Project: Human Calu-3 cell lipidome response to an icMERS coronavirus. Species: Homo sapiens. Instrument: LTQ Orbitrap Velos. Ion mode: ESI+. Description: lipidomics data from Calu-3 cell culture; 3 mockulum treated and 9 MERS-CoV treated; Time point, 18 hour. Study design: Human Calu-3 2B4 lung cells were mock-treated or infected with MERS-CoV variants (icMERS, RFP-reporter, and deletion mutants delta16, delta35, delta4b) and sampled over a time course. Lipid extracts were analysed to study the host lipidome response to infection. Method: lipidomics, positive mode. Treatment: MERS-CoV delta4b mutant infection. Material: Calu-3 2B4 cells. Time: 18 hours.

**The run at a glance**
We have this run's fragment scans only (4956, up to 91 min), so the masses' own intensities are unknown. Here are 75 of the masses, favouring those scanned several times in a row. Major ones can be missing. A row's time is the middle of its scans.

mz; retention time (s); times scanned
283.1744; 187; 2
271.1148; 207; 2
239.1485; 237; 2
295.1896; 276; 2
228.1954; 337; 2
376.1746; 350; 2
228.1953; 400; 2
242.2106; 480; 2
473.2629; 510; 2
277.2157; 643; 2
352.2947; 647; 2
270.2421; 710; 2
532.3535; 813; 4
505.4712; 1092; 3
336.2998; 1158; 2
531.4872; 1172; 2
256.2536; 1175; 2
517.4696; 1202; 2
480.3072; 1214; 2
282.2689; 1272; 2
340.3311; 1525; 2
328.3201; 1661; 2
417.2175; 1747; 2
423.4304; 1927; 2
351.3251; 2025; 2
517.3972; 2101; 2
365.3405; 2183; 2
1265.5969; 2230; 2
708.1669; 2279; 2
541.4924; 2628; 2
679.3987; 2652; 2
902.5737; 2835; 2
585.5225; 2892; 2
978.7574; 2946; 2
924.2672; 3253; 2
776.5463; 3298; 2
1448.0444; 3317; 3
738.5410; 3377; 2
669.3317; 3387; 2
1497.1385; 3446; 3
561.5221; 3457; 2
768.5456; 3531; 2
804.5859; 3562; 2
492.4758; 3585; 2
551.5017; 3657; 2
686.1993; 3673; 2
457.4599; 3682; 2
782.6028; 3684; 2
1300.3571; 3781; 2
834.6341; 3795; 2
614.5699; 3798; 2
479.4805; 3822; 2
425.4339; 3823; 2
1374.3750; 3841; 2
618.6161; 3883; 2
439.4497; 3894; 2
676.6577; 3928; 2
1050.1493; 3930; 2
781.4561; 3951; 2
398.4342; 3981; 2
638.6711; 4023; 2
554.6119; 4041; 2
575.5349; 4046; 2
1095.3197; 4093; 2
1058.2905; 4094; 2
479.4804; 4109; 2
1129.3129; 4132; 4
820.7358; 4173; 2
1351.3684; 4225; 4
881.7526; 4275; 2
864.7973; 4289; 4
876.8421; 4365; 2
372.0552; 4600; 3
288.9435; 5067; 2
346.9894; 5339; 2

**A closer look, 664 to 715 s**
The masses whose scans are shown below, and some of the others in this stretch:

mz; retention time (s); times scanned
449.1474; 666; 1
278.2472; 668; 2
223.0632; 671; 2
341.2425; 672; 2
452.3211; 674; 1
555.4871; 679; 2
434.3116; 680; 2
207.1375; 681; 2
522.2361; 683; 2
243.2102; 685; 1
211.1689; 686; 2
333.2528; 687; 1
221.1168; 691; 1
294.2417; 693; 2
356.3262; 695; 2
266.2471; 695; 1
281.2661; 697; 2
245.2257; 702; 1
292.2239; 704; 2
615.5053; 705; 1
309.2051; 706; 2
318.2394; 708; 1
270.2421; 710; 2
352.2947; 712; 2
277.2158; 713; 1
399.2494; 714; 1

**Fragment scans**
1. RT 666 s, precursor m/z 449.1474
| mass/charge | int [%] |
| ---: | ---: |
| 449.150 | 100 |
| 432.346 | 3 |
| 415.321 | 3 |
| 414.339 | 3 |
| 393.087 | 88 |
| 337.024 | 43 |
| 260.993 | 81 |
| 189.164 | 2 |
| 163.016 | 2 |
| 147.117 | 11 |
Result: Mass differences fit C4H8 to 393.087. Fragments with one fitting formula: 147.117 C11H15+.

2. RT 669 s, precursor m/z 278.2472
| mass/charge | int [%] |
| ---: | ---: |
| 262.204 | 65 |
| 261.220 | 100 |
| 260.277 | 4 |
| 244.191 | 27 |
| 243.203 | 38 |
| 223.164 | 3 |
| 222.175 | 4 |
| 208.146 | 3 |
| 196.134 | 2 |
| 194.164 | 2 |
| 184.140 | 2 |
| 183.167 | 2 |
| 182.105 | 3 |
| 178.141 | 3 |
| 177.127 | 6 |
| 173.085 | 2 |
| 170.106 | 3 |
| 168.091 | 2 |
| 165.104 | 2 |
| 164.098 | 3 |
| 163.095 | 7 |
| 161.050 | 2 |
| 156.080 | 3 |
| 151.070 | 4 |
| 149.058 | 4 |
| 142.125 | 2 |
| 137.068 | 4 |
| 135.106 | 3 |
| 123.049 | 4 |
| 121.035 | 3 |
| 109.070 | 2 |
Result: Tentative composition C18H32NO+. Much of the strong signal is not assigned to this ion.

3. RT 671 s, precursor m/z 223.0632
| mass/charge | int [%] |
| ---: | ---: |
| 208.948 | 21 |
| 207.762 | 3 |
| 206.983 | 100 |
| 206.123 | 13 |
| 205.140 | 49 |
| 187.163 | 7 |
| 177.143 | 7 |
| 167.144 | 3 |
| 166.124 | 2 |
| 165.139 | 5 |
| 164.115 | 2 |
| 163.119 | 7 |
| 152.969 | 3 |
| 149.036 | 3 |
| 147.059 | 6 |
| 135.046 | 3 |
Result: Reads as siloxane background ion. This scan alone may not settle the call.

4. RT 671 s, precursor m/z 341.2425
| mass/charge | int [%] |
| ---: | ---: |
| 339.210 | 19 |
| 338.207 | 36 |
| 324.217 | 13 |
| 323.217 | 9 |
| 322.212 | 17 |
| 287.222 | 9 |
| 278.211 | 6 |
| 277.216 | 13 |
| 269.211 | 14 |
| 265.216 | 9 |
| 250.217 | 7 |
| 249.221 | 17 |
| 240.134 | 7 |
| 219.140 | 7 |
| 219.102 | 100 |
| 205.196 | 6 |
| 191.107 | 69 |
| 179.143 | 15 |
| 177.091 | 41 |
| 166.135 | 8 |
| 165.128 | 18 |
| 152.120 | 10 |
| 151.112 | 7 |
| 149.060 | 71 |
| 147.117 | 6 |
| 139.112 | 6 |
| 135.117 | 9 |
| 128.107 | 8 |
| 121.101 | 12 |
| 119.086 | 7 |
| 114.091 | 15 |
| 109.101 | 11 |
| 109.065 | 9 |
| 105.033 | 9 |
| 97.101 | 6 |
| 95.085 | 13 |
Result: Mass differences fit NH3 to 324.217. Ranked ion formulas (unconfirmed): C18H33N2O4+, score 0.53. If C18H33N2O4+: fragments: 324.217 C18H30NO4+, 287.222 C16H31O4+, 278.211 C17H28NO2+, 269.211 C16H29O3+, 265.216 C17H29O2+, 250.217 C16H28NO+, 249.221 C17H29O+, 205.196 C15H25+, 179.143 C12H19O+, 177.091 C11H13O2+, 165.128 C11H17O+, 151.112 C10H15O+, 149.060 C9H9O2+, 147.117 C11H15+, 139.112 C9H15O+, 135.117 C10H15+, 128.107 C7H14NO+, 121.101 C9H13+, 119.086 C9H11+, 114.091 C6H12NO+, 109.101 C8H13+, 109.065 C7H9O+, 105.033 C7H5O+, 97.101 C7H13+, 95.085 C7H11+.

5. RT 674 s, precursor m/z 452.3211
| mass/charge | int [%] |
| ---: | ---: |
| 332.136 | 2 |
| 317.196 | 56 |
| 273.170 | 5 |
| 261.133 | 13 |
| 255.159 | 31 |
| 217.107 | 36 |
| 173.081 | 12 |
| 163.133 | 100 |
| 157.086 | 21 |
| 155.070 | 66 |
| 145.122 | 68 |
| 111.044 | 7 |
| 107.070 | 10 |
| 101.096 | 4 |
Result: [M+NH4]+ of C22H42O8, probably Bis[2-(2-butoxyethoxy)ethyl] hexandioate, CCCCOCCOCCOC(=O)CCCCC(=O)OCCOCCOCCCC.
Candidates for C22H42O8 [M+NH4]+, with the chance of each:
  0.72 Bis[2-(2-butoxyethoxy)ethyl] hexandioate, CCCCOCCOCCOC(=O)CCCCC(=O)OCCOCCOCCCC
  0.07 bis[2-[2-(2-methylpropoxy)ethoxy]ethyl] hexanedioate, CC(C)COCCOCCOC(=O)CCCCC(=O)OCCOCCOCC(C)C
  0.03 bis[2-(2-butoxyethoxy)ethyl] 3-methylpentanedioate, CCCCOCCOCCOC(=O)CC(C)CC(=O)OCCOCCOCCCC
  0.18 none of these
Peak assignments:
  107.070 = C4H11O3+
  111.044 = C6H7O2+
  145.122 = C8H17O2+
  155.070 = C8H11O3+
  157.086 = C8H13O3+
  163.133 = C8H19O3+
  173.081 = C8H13O4+
  217.107 = C10H17O5+

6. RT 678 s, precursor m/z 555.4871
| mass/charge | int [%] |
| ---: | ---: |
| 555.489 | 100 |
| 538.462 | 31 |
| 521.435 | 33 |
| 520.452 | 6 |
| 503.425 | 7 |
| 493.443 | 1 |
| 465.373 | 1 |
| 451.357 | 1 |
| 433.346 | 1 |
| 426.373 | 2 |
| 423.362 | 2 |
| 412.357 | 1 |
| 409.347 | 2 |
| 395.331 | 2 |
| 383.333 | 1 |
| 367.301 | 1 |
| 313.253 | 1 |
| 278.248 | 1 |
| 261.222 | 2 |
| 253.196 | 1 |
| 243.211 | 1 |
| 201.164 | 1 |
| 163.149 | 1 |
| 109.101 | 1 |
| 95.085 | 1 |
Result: Tentative composition C36H63N2O2+. This scan alone may not settle the call.

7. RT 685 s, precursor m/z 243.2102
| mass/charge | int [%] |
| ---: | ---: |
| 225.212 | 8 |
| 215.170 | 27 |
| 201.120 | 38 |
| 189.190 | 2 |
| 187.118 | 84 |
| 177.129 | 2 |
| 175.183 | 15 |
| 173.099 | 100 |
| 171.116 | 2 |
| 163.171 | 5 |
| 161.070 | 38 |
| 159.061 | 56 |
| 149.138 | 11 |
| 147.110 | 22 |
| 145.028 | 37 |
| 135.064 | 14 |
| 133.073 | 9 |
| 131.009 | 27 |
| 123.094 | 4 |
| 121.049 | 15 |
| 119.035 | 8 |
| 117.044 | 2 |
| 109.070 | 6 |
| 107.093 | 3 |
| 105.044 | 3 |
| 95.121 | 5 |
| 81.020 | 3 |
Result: Composition C18H27+; not identified further. This scan alone may not settle the call. Much of the strong signal is not assigned to this ion.

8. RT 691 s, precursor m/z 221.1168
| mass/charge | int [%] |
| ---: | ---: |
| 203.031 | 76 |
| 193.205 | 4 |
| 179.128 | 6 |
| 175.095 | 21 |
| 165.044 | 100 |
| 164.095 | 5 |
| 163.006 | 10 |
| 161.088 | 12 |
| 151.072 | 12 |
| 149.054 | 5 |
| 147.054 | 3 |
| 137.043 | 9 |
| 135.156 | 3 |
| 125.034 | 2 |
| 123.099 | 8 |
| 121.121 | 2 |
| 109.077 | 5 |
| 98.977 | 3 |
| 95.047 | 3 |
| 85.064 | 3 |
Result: Composition C13H17O3+; not identified further. This scan alone may not settle the call. Much of the strong signal is not assigned to this ion.

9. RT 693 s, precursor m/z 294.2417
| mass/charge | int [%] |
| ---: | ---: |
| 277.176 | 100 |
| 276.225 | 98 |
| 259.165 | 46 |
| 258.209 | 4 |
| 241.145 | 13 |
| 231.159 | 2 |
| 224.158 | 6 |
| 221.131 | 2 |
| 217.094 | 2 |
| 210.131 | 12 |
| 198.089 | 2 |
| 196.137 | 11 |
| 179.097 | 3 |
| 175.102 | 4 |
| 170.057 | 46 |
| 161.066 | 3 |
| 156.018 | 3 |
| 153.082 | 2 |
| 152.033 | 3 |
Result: Composition C18H32NO2+; not identified further. This scan alone may not settle the call. Much of the strong signal is not assigned to this ion.

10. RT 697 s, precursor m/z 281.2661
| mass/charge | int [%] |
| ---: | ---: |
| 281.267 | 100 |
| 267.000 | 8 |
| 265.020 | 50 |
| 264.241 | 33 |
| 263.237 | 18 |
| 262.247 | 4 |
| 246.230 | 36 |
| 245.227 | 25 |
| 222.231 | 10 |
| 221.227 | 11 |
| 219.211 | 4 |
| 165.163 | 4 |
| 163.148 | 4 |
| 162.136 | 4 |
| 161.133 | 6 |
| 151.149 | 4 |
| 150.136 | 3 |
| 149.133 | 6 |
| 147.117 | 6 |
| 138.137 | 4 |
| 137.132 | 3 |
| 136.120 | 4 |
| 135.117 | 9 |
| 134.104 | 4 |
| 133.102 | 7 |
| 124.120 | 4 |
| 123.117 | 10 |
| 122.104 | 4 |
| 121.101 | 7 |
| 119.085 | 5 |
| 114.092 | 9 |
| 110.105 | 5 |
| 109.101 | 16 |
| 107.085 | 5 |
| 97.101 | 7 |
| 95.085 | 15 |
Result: Composition C18H34NO+; not identified further. The selected precursor is its M+1 isotope peak.

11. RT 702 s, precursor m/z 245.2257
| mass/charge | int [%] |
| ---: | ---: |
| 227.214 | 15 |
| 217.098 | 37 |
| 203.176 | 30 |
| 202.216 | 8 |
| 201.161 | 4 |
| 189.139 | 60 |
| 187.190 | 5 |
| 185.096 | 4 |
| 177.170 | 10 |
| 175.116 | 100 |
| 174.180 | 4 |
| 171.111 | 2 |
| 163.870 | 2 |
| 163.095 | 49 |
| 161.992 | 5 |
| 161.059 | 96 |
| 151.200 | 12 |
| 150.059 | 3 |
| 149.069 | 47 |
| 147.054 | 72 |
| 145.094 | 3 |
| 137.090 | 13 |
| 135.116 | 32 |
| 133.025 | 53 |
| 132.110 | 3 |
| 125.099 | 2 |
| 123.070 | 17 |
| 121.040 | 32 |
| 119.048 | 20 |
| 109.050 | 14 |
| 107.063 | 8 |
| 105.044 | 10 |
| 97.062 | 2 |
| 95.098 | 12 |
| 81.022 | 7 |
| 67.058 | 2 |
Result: Composition C18H29+; not identified further. This scan alone may not settle the call. Much of the strong signal is not assigned to this ion.

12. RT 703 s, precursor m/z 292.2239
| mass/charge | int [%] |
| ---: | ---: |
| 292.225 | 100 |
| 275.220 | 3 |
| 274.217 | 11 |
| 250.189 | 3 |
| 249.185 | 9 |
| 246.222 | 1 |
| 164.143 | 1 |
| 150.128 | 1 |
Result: Tentative composition C16H31NNaO2+. This ion alone may not settle the call.

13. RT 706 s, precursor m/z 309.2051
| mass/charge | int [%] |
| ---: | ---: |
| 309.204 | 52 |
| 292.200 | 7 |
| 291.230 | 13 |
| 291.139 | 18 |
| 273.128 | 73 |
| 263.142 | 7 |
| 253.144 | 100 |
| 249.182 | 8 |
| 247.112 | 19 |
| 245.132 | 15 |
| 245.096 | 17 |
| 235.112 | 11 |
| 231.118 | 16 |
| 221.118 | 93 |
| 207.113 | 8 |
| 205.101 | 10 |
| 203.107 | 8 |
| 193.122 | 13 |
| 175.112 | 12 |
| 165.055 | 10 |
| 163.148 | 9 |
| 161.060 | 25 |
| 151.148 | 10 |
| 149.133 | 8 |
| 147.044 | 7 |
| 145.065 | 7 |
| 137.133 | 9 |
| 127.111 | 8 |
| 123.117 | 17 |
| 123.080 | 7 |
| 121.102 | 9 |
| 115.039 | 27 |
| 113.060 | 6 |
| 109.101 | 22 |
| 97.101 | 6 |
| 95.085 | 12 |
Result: Mass differences fit C4H8 to 253.144. Fragments with one fitting formula: 163.148 C12H19+, 151.148 C11H19+, 149.133 C11H17+, 137.133 C10H17+, 123.117 C9H15+, 121.102 C9H13+, 115.039 C5H7O3+, 113.060 C6H9O2+, 109.101 C8H13+, 97.101 C7H13+, 95.085 C7H11+.

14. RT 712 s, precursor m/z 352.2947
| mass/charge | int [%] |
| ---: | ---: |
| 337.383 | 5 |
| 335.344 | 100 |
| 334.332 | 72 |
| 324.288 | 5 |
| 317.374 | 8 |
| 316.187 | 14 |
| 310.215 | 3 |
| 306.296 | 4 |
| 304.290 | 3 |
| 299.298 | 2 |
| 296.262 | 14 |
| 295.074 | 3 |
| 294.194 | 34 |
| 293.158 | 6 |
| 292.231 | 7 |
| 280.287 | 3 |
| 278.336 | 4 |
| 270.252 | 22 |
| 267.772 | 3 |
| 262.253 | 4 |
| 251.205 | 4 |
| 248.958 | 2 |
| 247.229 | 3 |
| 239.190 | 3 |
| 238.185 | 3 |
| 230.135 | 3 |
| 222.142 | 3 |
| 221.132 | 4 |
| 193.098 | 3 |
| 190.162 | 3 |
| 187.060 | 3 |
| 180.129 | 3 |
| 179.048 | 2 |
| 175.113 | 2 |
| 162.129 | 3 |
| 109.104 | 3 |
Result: Tentative composition C20H38N3O2+. This scan alone may not settle the call. Much of the strong signal is not assigned to this ion.

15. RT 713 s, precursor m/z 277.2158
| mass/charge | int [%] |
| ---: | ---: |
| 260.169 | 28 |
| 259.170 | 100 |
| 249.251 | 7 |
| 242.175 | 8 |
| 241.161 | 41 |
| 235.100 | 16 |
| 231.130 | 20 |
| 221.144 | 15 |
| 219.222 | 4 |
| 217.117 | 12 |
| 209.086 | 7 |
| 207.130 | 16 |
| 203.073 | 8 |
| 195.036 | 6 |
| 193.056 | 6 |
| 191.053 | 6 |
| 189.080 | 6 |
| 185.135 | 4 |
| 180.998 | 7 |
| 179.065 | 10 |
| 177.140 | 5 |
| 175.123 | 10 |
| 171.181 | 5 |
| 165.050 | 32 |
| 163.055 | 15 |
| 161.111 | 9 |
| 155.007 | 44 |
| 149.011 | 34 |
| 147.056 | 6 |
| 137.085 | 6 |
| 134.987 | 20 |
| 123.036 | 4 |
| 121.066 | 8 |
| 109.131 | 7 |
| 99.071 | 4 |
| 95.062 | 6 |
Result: Composition C18H29O2+; not identified further. This scan alone may not settle the call. Much of the strong signal is not assigned to this ion.

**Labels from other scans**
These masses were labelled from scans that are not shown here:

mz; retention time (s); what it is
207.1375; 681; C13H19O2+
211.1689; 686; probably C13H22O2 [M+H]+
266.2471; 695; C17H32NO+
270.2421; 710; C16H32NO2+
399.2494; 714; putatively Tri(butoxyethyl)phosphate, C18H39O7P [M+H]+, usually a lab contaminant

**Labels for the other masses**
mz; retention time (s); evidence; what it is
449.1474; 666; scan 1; no label
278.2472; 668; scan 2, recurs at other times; tentatively C18H32NO+ (the spectrum may be mixed) (perhaps background, or a peak's tail)
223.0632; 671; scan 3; probably a siloxane background ion
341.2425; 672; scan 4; no label
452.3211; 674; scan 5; likely Bis[2-(2-butoxyethoxy)ethyl] hexandioate, C22H42O8 [M+NH4]+, usually a lab contaminant
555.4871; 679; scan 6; tentatively C36H63N2O2+
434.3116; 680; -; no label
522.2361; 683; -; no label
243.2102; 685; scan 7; probably C18H27+ (the spectrum may be mixed)
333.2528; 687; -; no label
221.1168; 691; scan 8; probably C13H17O3+ (the spectrum may be mixed)
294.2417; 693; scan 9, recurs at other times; probably C18H32NO2+ (the spectrum may be mixed) (perhaps background, or a peak's tail)
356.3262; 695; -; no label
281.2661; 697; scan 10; perhaps an isotope peak of C18H34NO+
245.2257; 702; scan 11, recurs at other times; probably C18H29+ (the spectrum may be mixed) (perhaps background, or a peak's tail)
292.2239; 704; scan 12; tentatively C16H31NNaO2+
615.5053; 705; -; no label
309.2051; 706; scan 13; no label
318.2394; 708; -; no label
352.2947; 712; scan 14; tentatively C20H38N3O2+ (the spectrum may be mixed)
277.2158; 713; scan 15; probably C18H29O2+ (the spectrum may be mixed)